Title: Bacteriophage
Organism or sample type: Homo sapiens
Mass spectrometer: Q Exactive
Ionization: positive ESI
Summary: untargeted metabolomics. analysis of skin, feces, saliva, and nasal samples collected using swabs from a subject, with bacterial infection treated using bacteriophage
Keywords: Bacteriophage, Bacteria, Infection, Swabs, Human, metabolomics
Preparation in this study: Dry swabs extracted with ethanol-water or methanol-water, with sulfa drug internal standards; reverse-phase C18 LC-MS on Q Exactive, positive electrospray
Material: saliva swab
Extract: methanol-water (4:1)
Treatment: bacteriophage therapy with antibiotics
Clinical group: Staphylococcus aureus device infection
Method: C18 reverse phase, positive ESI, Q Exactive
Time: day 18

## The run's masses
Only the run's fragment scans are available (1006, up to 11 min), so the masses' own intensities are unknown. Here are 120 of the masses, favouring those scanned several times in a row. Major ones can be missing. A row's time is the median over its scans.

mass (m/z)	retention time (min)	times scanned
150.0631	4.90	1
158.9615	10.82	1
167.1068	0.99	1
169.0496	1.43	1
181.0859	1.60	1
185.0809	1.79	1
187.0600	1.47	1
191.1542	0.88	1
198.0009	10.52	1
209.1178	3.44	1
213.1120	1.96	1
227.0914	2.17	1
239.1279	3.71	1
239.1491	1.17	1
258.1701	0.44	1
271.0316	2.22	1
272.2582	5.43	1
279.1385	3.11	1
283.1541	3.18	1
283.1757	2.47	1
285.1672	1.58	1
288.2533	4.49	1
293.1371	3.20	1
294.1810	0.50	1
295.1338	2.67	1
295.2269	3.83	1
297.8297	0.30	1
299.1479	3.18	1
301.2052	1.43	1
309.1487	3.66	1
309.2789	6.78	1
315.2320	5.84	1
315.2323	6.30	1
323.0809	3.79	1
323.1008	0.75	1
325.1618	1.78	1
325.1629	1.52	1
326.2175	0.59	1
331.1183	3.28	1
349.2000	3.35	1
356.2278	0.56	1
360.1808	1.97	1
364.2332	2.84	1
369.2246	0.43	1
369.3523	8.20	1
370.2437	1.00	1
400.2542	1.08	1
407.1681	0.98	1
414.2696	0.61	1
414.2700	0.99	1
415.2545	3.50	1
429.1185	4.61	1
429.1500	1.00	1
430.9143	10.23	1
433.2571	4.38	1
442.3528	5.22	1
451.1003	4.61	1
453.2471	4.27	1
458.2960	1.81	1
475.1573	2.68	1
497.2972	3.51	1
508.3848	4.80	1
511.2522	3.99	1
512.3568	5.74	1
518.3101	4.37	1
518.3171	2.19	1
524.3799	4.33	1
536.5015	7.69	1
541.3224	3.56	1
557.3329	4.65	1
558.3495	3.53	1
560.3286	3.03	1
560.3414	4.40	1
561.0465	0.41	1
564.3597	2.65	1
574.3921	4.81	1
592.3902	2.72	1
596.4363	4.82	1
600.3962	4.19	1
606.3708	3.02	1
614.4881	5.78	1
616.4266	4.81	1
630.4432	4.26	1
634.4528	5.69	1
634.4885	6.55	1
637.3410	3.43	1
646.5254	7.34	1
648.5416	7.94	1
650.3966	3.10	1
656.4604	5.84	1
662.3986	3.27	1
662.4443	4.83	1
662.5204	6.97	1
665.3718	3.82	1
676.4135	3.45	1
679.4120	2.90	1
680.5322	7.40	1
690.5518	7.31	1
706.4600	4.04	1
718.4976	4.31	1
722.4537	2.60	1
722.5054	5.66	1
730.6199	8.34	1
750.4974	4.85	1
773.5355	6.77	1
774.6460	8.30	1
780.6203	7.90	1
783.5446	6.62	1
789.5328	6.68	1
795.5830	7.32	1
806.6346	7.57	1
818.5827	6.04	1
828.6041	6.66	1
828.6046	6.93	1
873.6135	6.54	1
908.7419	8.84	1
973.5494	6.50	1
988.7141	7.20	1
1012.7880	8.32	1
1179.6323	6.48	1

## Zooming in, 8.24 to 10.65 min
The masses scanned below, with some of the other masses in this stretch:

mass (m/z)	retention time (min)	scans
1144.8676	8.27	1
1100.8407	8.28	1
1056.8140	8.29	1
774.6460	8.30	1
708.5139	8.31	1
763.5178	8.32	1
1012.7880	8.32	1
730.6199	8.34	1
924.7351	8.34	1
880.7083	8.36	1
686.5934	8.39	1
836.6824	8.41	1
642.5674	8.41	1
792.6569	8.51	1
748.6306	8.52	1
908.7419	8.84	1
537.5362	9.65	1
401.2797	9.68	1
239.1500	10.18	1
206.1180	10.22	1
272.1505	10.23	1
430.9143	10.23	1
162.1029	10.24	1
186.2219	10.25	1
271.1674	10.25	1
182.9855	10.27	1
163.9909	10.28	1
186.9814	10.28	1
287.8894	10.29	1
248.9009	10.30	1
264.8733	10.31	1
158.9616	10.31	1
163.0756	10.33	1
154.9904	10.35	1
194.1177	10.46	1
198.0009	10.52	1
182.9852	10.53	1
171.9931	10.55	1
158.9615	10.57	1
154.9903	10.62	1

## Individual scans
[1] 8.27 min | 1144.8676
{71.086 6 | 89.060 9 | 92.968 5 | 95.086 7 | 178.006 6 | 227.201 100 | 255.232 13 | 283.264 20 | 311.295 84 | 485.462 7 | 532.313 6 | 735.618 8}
Fragments with one fitting formula: 95.086 C7H11+, 89.060 C4H9O2+, 71.086 C5H11+.

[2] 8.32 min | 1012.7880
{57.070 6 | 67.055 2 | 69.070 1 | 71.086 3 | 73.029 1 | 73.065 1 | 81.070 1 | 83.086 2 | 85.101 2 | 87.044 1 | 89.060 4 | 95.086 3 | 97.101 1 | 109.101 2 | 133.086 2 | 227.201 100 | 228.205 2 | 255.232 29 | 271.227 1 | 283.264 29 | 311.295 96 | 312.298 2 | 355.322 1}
Likely CCCCCCCCCCCCCCCCCC(=O)OCCOCCOCCOCCOCCOCCOCCOCCOCCOCCOCCOCCOC(=O)CCCCCCCCCCC or a close isomer (C54H106O15, [M+NH4]+). Estimated probability 0.73.
Annotated peaks: m/z 57.070 C4H9+; m/z 227.201 C14H27O2+; m/z 255.232 C16H31O2+; m/z 283.264 C18H35O2+; m/z 311.295 C20H39O2+

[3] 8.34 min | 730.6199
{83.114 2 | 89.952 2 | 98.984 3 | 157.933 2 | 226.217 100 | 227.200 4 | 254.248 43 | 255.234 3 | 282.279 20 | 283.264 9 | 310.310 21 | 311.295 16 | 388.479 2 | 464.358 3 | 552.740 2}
Formula C42H83NO8 ([M+H]+), rings plus double bonds: 2. No structure assigned.
Annotated peaks: m/z 226.217 C14H28NO+; m/z 254.248 C16H32NO+; m/z 282.279 C18H36NO+; m/z 283.264 C18H35O2+; m/z 310.310 C20H40NO+; m/z 311.295 C20H39O2+

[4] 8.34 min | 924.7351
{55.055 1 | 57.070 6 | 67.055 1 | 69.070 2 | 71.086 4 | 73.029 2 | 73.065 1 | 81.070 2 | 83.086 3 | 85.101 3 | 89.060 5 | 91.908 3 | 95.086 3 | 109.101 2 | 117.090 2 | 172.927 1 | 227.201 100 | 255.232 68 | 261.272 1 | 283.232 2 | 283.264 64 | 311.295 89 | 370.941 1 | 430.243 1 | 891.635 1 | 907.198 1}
Tentatively CCCCCCCCCCCCCCCCCC(=O)OCCOCCOCCOCCOCCOCCOCCOCCOCCOCCOC(=O)CCCCCCCCCCC or a related isomer (C50H98O13, [M+NH4]+). Estimated probability 0.67.
Annotated peaks: m/z 57.070 C4H9+; m/z 71.086 C5H11+; m/z 227.201 C14H27O2+; m/z 255.232 C16H31O2+; m/z 283.264 C18H35O2+; m/z 311.295 C20H39O2+

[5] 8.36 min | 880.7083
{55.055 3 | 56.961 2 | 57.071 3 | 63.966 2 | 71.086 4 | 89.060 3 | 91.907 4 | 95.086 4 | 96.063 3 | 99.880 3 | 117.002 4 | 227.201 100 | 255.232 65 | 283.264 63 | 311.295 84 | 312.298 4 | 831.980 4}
Tentatively CCCCCCCCCCCCCCCCCC(=O)OCCOCCOCCOCCOCCOCCOCCOCCOCCOC(=O)CCCCCCCCCCC or a related isomer (C48H94O12, [M+NH4]+). Estimated probability 0.51.
Annotated peaks: m/z 95.086 C7H11+; m/z 227.201 C14H27O2+; m/z 255.232 C16H31O2+; m/z 283.264 C18H35O2+; m/z 311.295 C20H39O2+

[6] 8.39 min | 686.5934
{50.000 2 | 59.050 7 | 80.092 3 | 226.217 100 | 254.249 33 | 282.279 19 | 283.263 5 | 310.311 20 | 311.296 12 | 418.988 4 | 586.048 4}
Level 4: C40H79NO7 | [M+H]+.
Annotated peaks: m/z 59.050 C3H7O+; m/z 226.217 C14H28NO+; m/z 254.249 C16H32NO+; m/z 282.279 C18H36NO+; m/z 283.263 C18H35O2+; m/z 310.311 C20H40NO+; m/z 311.296 C20H39O2+

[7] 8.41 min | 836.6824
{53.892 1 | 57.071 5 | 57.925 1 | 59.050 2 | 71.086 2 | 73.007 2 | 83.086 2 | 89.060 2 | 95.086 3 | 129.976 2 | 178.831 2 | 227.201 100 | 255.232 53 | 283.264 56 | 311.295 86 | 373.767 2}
Tentatively CCCCCCCCCCCCCCCCCC(=O)OCCOCCOCCOCCOCCOCCOCCOCCOC(=O)CCCCCCCCCCC or a related isomer (C46H90O11, [M+NH4]+). Estimated probability 0.50.
Annotated peaks: m/z 57.071 C4H9+; m/z 227.201 C14H27O2+; m/z 255.232 C16H31O2+; m/z 283.264 C18H35O2+; m/z 311.295 C20H39O2+

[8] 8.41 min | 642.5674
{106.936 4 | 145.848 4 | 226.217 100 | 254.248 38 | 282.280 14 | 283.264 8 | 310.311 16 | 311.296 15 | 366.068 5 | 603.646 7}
Best ion formula, uncertain: C38H76NO6+. Estimated probability 0.85.
Annotated peaks: m/z 226.217 C14H28NO+; m/z 254.248 C16H32NO+; m/z 282.280 C18H36NO+; m/z 283.264 C18H35O2+; m/z 310.311 C20H40NO+; m/z 311.296 C20H39O2+

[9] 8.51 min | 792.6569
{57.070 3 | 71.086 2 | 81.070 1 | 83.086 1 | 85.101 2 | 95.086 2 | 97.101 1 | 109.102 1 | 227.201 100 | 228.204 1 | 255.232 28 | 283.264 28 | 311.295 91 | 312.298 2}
Tentatively CCCCCCCCCCCCCCCCCC(=O)OCCOCCOCCOCCOCCOCCOCCOC(=O)CCCCCCCCCCC or a related isomer (C44H86O10, [M+NH4]+). Estimated probability 0.57. Class: Glycerolipids.
Annotated peaks: m/z 227.201 C14H27O2+; m/z 255.232 C16H31O2+; m/z 283.264 C18H35O2+; m/z 311.295 C20H39O2+

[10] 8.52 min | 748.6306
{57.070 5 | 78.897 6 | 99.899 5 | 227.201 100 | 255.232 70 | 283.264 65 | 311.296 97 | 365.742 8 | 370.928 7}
Formula candidates: C42H86NO9+, score 0.82. The first would be C42H85NO9 as [M+H]+. If C42H86NO9+: assigned product ions: 311.296 C20H39O2+, 283.264 C18H35O2+, 255.232 C16H31O2+, 227.201 C14H27O2+, 57.070 C4H9+.

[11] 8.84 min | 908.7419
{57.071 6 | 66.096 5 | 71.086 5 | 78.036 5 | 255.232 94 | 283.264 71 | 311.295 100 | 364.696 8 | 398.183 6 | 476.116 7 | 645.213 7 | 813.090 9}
Likely formula C50H98O12 ([M+NH4]+, ion C50H102NO12+). Estimated probability 0.78.
Candidates for C50H98O12 [M+NH4]+, with the chance of each: CCCCCCCCCCCCCCCC(=O)OCCOCCOCCOCCOCCOCCOCCOCCOCCOC(=O)CCCCCCCCCCCCCCC: 0.48; none of these: 0.52
Annotated peaks: m/z 57.071 C4H9+; m/z 71.086 C5H11+; m/z 255.232 C16H31O2+; m/z 283.264 C18H35O2+; m/z 311.295 C20H39O2+

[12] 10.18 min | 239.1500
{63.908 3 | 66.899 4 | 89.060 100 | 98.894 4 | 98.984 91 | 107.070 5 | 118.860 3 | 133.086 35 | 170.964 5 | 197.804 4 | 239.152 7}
[M+H]+ of C10H22O6, probably pentaethylene glycol, OCCOCCOCCOCCOCCO. Estimated probability 0.79. Class: Organooxygen compounds. This scan alone may not settle the call.
Candidates for C10H22O6 [M+H]+, with the chance of each: pentaethylene glycol, OCCOCCOCCOCCOCCO: 0.79; none of these: 0.21
Annotated peaks: m/z 89.060 C4H9O2+ (piece *CCOCCO); m/z 107.070 C4H11O3+ (piece *OCCOCCO); m/z 133.086 C6H13O3+ (piece *CCOCCOCCO); m/z 239.152 C10H23O6+ precursor

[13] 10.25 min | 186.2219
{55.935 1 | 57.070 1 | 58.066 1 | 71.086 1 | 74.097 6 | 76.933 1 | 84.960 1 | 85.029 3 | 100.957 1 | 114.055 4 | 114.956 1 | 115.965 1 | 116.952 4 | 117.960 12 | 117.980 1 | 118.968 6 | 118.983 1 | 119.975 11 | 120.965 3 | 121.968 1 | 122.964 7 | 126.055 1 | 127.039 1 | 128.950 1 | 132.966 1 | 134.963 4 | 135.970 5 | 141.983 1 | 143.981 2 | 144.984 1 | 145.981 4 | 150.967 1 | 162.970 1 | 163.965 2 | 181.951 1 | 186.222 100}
Best ion formula, uncertain: C12H28N+. This spectrum alone may not be enough to confirm it.

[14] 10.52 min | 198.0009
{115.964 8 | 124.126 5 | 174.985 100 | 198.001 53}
Likely inorganic or metal-containing ion. This scan alone may not settle the call. Estimated probability 0.78.

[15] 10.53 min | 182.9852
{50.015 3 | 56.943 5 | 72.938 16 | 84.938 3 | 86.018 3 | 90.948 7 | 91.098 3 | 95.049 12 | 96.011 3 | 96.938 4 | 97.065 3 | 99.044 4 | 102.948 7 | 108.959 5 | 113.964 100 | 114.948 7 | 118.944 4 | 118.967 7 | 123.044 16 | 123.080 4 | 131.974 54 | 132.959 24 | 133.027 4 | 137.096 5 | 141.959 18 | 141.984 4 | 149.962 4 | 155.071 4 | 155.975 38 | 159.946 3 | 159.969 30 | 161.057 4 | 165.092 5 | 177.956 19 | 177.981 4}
Likely inorganic or metal-containing ion. Estimated probability 0.80.

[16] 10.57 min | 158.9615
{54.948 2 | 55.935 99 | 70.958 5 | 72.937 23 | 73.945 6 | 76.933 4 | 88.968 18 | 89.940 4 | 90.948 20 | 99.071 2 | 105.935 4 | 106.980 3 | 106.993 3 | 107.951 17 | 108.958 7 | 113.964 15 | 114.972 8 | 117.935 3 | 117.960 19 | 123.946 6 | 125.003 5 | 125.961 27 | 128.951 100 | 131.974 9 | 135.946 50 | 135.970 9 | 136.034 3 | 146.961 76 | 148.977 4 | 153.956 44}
Likely salt cluster ion. Estimated probability 0.80.

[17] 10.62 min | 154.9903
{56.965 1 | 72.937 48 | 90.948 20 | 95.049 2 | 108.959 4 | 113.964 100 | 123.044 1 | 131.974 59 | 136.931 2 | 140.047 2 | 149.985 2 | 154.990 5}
Likely inorganic or metal-containing ion. Estimated probability 0.80.

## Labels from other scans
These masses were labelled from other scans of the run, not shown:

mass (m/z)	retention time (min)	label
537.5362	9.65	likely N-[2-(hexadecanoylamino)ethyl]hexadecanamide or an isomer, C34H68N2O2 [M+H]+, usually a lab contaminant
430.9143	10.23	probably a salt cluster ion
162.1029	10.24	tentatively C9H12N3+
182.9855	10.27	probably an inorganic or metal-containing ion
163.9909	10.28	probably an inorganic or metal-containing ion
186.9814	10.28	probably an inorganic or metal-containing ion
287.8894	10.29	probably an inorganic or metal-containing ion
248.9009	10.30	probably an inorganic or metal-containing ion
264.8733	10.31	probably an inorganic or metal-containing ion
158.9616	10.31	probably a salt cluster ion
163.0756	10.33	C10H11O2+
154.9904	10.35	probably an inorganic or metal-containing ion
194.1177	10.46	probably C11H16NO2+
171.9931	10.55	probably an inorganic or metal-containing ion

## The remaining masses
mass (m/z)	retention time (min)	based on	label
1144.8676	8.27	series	probably a PEG-type polymer or detergent, one of a series 44.026 Da apart in neutral mass
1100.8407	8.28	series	probably a PEG-type polymer or detergent, one of a series 44.026 Da apart in neutral mass
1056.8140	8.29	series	probably a PEG-type polymer or detergent, one of a series 44.026 Da apart in neutral mass
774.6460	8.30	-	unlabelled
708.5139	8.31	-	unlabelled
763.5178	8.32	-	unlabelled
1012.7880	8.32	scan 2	likely CCCCCCCCCCCCCCCCCC(=O)OCCOCCOCCOCCOCCOCCOCCOCCOCCOCCOCCOCCOC(=O)CCCCCCCCCCC or an isomer, C54H106O15 [M+NH4]+, usually a lab contaminant
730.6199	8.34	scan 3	probably C42H83NO8 [M+H]+
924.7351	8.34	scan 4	tentatively CCCCCCCCCCCCCCCCCC(=O)OCCOCCOCCOCCOCCOCCOCCOCCOCCOCCOC(=O)CCCCCCCCCCC or an isomer, C50H98O13 [M+NH4]+, usually a lab contaminant
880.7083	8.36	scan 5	tentatively CCCCCCCCCCCCCCCCCC(=O)OCCOCCOCCOCCOCCOCCOCCOCCOCCOC(=O)CCCCCCCCCCC or an isomer, C48H94O12 [M+NH4]+, usually a lab contaminant
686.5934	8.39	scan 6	probably C40H79NO7 [M+H]+
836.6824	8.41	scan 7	tentatively CCCCCCCCCCCCCCCCCC(=O)OCCOCCOCCOCCOCCOCCOCCOCCOC(=O)CCCCCCCCCCC or an isomer, C46H90O11 [M+NH4]+, usually a lab contaminant
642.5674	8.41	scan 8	tentatively C38H76NO6+
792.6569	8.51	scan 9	tentatively CCCCCCCCCCCCCCCCCC(=O)OCCOCCOCCOCCOCCOCCOCCOC(=O)CCCCCCCCCCC or an isomer, C44H86O10 [M+NH4]+, usually a lab contaminant
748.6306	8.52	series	probably a PEG-type polymer or detergent, one of a series 44.026 Da apart in neutral mass
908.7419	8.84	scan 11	probably C50H98O12 [M+NH4]+
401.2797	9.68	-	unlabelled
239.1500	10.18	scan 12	likely pentaethylene glycol, C10H22O6 [M+H]+, usually a lab contaminant
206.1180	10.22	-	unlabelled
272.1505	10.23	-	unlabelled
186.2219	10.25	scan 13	tentatively C12H28N+
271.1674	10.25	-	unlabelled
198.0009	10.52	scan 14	probably an inorganic or metal-containing ion
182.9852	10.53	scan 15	probably an inorganic or metal-containing ion
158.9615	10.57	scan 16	probably a salt cluster ion
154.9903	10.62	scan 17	probably an inorganic or metal-containing ion